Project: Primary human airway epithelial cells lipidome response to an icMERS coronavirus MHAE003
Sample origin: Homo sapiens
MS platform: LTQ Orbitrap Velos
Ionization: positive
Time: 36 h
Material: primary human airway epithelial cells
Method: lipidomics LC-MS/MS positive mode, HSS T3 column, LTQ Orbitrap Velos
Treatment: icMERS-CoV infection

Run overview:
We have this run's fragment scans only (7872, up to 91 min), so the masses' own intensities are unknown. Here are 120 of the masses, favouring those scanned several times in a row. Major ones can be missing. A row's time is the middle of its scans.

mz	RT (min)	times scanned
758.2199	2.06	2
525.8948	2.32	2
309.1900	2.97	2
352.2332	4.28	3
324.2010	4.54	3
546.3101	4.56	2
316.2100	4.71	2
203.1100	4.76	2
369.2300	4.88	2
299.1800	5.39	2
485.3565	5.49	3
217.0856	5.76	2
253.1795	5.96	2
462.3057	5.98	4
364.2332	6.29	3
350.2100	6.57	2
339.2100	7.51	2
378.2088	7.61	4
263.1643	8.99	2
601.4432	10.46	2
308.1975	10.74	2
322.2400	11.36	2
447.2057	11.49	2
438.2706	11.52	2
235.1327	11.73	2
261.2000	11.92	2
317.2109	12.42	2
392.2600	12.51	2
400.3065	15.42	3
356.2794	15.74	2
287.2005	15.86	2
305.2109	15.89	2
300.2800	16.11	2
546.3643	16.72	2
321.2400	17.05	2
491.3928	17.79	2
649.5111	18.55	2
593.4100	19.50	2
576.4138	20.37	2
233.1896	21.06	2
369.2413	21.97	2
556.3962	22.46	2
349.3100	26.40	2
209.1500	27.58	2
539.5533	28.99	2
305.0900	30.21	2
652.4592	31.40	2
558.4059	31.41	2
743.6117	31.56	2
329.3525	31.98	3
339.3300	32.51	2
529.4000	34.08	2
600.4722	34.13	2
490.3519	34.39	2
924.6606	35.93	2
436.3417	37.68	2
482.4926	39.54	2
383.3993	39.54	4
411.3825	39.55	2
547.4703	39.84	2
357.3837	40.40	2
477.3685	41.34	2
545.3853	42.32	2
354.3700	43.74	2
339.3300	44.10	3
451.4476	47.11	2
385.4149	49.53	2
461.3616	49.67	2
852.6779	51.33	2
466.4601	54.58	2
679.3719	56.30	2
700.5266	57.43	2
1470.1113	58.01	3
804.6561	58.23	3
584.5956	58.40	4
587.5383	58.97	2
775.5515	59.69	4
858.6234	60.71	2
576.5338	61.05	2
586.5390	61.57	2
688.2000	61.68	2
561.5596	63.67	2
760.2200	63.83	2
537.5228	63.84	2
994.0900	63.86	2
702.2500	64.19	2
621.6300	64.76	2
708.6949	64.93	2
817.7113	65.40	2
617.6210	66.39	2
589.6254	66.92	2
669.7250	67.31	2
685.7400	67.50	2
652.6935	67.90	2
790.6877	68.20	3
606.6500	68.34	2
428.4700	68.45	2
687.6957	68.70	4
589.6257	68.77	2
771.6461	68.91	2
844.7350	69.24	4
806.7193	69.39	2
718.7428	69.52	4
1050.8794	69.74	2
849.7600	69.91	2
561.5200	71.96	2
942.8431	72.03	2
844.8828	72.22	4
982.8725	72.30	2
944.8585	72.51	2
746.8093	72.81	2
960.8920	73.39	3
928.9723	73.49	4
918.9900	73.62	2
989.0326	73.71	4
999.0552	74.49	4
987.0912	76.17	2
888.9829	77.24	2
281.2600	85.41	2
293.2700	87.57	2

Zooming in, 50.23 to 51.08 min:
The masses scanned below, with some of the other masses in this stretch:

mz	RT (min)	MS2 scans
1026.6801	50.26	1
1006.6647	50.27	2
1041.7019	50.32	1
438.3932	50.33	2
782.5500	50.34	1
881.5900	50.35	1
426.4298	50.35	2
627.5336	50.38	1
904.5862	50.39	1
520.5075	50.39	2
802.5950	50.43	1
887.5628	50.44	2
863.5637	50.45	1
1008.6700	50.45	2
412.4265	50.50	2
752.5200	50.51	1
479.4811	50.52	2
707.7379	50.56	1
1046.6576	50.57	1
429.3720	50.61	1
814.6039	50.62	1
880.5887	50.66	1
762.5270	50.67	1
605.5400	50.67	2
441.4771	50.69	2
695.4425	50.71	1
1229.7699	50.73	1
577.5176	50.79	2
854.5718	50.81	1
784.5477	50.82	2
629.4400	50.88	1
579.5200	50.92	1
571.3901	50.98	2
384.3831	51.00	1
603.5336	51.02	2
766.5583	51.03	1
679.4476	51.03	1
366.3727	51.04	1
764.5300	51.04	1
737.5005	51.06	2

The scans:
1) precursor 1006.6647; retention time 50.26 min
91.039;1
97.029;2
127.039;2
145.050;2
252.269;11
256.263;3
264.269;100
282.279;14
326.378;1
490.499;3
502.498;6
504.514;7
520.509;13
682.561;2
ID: Likely formula C52H97NO18 ([M+H-H2O]+, ion C52H96NO17+). Estimated probability 0.98.
Ranked candidates for C52H97NO18 [M+H-H2O]+:
- CCCCCCCCCCCCCC=CC(O)C(COC1OC(CO)C(OC2OC(CO)C(OC3OC(CO)C(O)C(O)C3O)C(O)C2O)C(O)C1O)NC(=O)CCCCCCCCCCCCCCC, p=24%
- iGb3Cer d18:1/16:0, CCCCCCCCCCCCCC=CC(O)C(COC1OC(CO)C(OC2OC(CO)C(O)C(OC3OC(CO)C(O)C(O)C3O)C2O)C(O)C1O)NC(=O)CCCCCCCCCCCCCCC, p=6%
- CCCCCCCCCCCCCC=CC(O)C(COC1OC(COC2OC(COC3OC(CO)C(O)C(O)C3O)C(O)C(O)C2O)C(O)C(O)C1O)NC(=O)CCCCCCCCCCCCCCC, p=4%
- none of these, p=66%
Peak formulas, by exact mass:
- m/z 504.514 C34H66NO+
- m/z 502.498 C34H64NO+
- m/z 282.279 C18H36NO+
- m/z 264.269 C18H34N+
- m/z 252.269 C17H34N+

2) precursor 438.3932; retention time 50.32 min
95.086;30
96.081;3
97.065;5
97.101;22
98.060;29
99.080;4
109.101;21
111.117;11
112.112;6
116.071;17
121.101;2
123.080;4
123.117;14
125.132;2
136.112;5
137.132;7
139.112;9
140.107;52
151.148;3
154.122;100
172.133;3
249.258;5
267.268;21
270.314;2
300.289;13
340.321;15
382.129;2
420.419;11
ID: Likely formula C27H51NO3 ([M+H]+, ion C27H52NO3+). Estimated probability 0.92.
Ranked candidates for C27H51NO3 [M+H]+:
- CCCCCCCCCCCCCCCCCC(=O)ON1C(C)(C)CC(=O)CC1(C)C (in silico), p=17%
- none of these, p=83%
Peak formulas, by exact mass:
- m/z 340.321 C21H42NO2+ (loss of C6H10O)
- m/z 300.289 C18H38NO2+
- m/z 267.268 C18H35O+
- m/z 249.258 C18H33+
- m/z 154.122 C9H16NO+
- m/z 140.107 C8H14NO+
- m/z 139.112 C9H15O+
- m/z 137.132 C10H17+
- m/z 136.112 C9H14N+
- m/z 123.117 C9H15+
- m/z 116.071 C5H10NO2+
- m/z 112.112 C7H14N+
- m/z 111.117 C8H15+
- m/z 109.101 C8H13+
- m/z 98.060 C5H8NO+
- m/z 97.101 C7H13+
- m/z 97.065 C6H9O+
- m/z 95.086 C7H11+

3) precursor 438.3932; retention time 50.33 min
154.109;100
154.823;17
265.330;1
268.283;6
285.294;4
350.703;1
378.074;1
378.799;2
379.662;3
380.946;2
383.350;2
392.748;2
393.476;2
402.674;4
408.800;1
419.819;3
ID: Composition C27H52NO3+; not identified further. A better scan would help confirm this. Much of the strong signal is not assigned to this ion.

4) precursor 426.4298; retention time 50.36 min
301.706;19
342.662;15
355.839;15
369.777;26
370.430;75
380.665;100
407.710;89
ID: Composition C27H56NO2+; not identified further. A better scan would help confirm this. Much of the strong signal is not assigned to this ion.

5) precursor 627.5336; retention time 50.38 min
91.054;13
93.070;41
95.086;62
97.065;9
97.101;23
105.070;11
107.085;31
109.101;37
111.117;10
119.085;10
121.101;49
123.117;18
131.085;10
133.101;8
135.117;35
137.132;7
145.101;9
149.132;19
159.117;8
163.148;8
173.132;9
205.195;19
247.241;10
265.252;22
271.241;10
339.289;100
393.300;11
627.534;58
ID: Likely formula C41H72O5 ([M+H-H2O]+, ion C41H71O4+). Estimated probability 0.95.
Peak formulas, by exact mass:
- m/z 627.534 precursor
- m/z 393.300 C24H41O4+
- m/z 339.289 C21H39O3+
- m/z 271.241 C20H31+
- m/z 265.252 C18H33O+
- m/z 247.241 C18H31+
- m/z 205.195 C15H25+
- m/z 173.132 C13H17+
- m/z 163.148 C12H19+
- m/z 159.117 C12H15+
- m/z 149.132 C11H17+
- m/z 145.101 C11H13+
- m/z 137.132 C10H17+
- m/z 135.117 C10H15+
- m/z 133.101 C10H13+
- m/z 131.085 C10H11+
- m/z 123.117 C9H15+
- m/z 121.101 C9H13+
- m/z 119.085 C9H11+
- m/z 111.117 C8H15+
- m/z 109.101 C8H13+
- m/z 107.085 C8H11+
- m/z 105.070 C8H9+
- m/z 97.101 C7H13+
- m/z 97.065 C6H9O+
- m/z 95.086 C7H11+
- m/z 93.070 C7H9+
- m/z 91.054 C7H7+

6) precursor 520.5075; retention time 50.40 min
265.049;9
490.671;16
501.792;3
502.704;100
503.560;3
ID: Composition C34H66NO2+; not identified further. A better scan would help confirm this. Much of the strong signal is not assigned to this ion.

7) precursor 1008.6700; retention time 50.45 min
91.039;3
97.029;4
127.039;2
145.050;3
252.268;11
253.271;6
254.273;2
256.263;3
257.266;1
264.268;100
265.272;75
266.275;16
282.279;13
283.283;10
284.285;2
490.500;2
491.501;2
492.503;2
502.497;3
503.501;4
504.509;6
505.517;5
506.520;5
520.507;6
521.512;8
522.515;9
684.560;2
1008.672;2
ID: Tentative composition C52H96NO17+. The selected precursor is its M+2 isotope peak. Estimated probability 0.74.

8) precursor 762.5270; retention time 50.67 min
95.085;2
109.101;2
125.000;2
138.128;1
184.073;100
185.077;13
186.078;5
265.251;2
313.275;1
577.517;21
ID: Likely formula C40H76NO10P ([M+H]+, ion C40H77NO10P+). Estimated probability 1.00.
Peak formulas, by exact mass:
- m/z 577.517 C37H69O4+
- m/z 184.073 C5H15NO4P+

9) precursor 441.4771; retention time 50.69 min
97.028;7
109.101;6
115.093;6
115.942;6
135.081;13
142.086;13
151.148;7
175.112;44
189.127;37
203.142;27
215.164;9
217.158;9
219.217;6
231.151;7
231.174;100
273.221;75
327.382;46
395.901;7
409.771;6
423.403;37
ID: Small ions: 151.148 C11H19+, 135.081 C9H11O+, 109.101 C8H13+. Formula: undetermined. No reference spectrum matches.

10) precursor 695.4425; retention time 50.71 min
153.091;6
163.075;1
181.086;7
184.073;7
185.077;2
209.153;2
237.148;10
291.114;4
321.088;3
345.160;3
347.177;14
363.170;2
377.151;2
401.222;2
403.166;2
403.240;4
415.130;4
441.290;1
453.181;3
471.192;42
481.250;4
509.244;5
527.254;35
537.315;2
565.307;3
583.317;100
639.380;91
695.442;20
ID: Mass differences fit C4H8 to 639.380. Tentative formulas, best first: C42H64O6P+, score 0.09. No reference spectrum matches.

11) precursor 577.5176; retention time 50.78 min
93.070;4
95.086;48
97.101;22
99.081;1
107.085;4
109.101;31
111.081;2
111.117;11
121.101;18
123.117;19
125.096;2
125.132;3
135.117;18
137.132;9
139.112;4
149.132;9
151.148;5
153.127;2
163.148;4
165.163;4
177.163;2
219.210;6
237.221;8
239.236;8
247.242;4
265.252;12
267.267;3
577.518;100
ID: Composition C37H69O4+; not identified further. Estimated probability 1.00.
Peak formulas, by exact mass:
- m/z 577.518 precursor
- m/z 267.267 C18H35O+
- m/z 265.252 C18H33O+
- m/z 247.242 C18H31+
- m/z 239.236 C16H31O+
- m/z 237.221 C16H29O+
- m/z 219.210 C16H27+
- m/z 177.163 C13H21+
- m/z 165.163 C12H21+
- m/z 163.148 C12H19+
- m/z 151.148 C11H19+
- m/z 149.132 C11H17+
- m/z 139.112 C9H15O+
- m/z 137.132 C10H17+
- m/z 135.117 C10H15+
- m/z 125.132 C9H17+
- m/z 125.096 C8H13O+
- m/z 123.117 C9H15+
- m/z 121.101 C9H13+
- m/z 111.117 C8H15+
- m/z 111.081 C7H11O+
- m/z 109.101 C8H13+
- m/z 107.085 C8H11+
- m/z 97.101 C7H13+
- m/z 95.086 C7H11+
- m/z 93.070 C7H9+

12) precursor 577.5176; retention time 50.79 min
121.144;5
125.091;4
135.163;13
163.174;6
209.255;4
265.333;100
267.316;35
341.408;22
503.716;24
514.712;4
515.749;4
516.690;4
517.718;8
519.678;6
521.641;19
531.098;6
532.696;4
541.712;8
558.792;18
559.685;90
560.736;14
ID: Composition C37H69O4+; not identified further. A better scan would help confirm this.

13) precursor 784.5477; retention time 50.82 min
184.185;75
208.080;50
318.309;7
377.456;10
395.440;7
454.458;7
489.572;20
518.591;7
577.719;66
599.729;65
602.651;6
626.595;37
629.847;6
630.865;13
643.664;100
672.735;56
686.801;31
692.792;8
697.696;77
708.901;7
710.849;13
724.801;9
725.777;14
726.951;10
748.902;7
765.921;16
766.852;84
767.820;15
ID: Composition C43H79NO9P+; not identified further. A better scan would help confirm this. Much of the strong signal is not assigned to this ion.

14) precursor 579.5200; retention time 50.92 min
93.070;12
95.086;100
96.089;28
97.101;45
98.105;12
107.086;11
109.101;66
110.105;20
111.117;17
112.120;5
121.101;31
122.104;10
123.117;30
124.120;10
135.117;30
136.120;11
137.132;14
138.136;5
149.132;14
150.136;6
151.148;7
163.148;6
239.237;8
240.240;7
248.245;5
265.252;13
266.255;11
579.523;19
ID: Small ions: 163.148 C12H19+, 151.148 C11H19+, 149.132 C11H17+, 137.132 C10H17+, 135.117 C10H15+, 123.117 C9H15+, 121.101 C9H13+, 111.117 C8H15+, 109.101 C8H13+, 107.086 C8H11+, 97.101 C7H13+, 95.086 C7H11+, 93.070 C7H9+. Formula: undetermined. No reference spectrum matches.

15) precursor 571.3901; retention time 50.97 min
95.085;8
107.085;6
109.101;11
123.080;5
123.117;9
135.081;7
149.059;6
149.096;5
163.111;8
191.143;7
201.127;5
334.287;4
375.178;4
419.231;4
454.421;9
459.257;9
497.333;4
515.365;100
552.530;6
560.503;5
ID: Small ions: 135.081 C9H11O+, 123.117 C9H15+, 109.101 C8H13+, 107.085 C8H11+, 95.085 C7H11+. Formula: undetermined. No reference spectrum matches.

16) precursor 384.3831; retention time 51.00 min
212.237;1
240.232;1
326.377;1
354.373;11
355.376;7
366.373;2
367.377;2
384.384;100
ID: Likely formula C24H49NO2 ([M+H]+, ion C24H50NO2+). Estimated probability 0.87.
Peak formulas, by exact mass:
- m/z 384.384 precursor
- m/z 366.373 C24H48NO+ (loss of H2O)
- m/z 354.373 C23H48NO+ (loss of CH2O)
- m/z 326.377 C22H48N+ (loss of C2H2O2)
- m/z 240.232 C15H30NO+
- m/z 212.237 C14H30N+

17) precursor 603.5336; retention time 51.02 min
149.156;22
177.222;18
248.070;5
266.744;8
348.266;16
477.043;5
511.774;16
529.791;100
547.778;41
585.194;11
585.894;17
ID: Tentative composition C39H71O4+.

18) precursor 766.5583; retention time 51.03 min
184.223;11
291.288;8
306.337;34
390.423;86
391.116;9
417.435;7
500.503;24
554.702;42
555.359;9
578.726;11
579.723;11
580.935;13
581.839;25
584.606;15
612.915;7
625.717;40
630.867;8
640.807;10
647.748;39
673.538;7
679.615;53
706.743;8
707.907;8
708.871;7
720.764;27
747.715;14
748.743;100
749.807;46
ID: Tentative composition C40H81NO10P+. Much of the strong signal is not assigned to this ion.

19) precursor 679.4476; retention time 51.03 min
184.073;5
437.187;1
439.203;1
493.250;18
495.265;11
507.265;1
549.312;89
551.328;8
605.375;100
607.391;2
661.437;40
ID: Mass differences fit H2O to 661.437. Tentative formulas, best first: C42H64O5P+, score 0.22. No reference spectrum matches.

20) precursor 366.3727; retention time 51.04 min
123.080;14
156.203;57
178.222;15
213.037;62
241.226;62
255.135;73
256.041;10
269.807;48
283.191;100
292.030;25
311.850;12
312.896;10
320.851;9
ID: Tentative composition C24H48NO+. A better scan would help confirm this. Much of the strong signal is not assigned to this ion.

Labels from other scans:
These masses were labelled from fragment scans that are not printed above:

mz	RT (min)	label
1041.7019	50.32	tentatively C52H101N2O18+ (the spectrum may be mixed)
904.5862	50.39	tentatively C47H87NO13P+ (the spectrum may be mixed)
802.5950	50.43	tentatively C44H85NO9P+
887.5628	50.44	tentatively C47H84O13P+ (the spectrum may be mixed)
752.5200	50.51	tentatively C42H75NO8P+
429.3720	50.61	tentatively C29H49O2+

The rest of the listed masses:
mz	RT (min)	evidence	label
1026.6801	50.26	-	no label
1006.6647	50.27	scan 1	probably C52H97NO18 [M+H-H2O]+
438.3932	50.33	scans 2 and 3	probably C27H51NO3 [M+H]+
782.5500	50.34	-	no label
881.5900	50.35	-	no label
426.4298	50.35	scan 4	probably C27H56NO2+ (the spectrum may be mixed)
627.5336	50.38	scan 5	probably C41H72O5 [M+H-H2O]+
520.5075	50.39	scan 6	probably C34H66NO2+ (the spectrum may be mixed)
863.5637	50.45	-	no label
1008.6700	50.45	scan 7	perhaps an isotope peak of C52H96NO17+
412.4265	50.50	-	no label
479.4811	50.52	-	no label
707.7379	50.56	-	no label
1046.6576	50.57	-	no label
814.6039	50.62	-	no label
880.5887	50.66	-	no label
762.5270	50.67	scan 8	probably C40H76NO10P [M+H]+
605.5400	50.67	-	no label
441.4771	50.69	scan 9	no label
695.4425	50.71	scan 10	no label
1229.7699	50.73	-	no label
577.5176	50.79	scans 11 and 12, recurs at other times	C37H69O4+ (perhaps background, or a peak's tail)
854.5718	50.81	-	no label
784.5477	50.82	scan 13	probably C43H79NO9P+ (the spectrum may be mixed)
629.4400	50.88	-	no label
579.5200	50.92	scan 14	no label
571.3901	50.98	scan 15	no label
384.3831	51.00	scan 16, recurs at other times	probably C24H49NO2 [M+H]+ (perhaps background, or a peak's tail)
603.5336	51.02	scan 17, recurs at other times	tentatively C39H71O4+ (perhaps background, or a peak's tail)
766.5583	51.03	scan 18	tentatively C40H81NO10P+ (the spectrum may be mixed)
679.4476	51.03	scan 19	no label
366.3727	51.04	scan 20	tentatively C24H48NO+ (the spectrum may be mixed)
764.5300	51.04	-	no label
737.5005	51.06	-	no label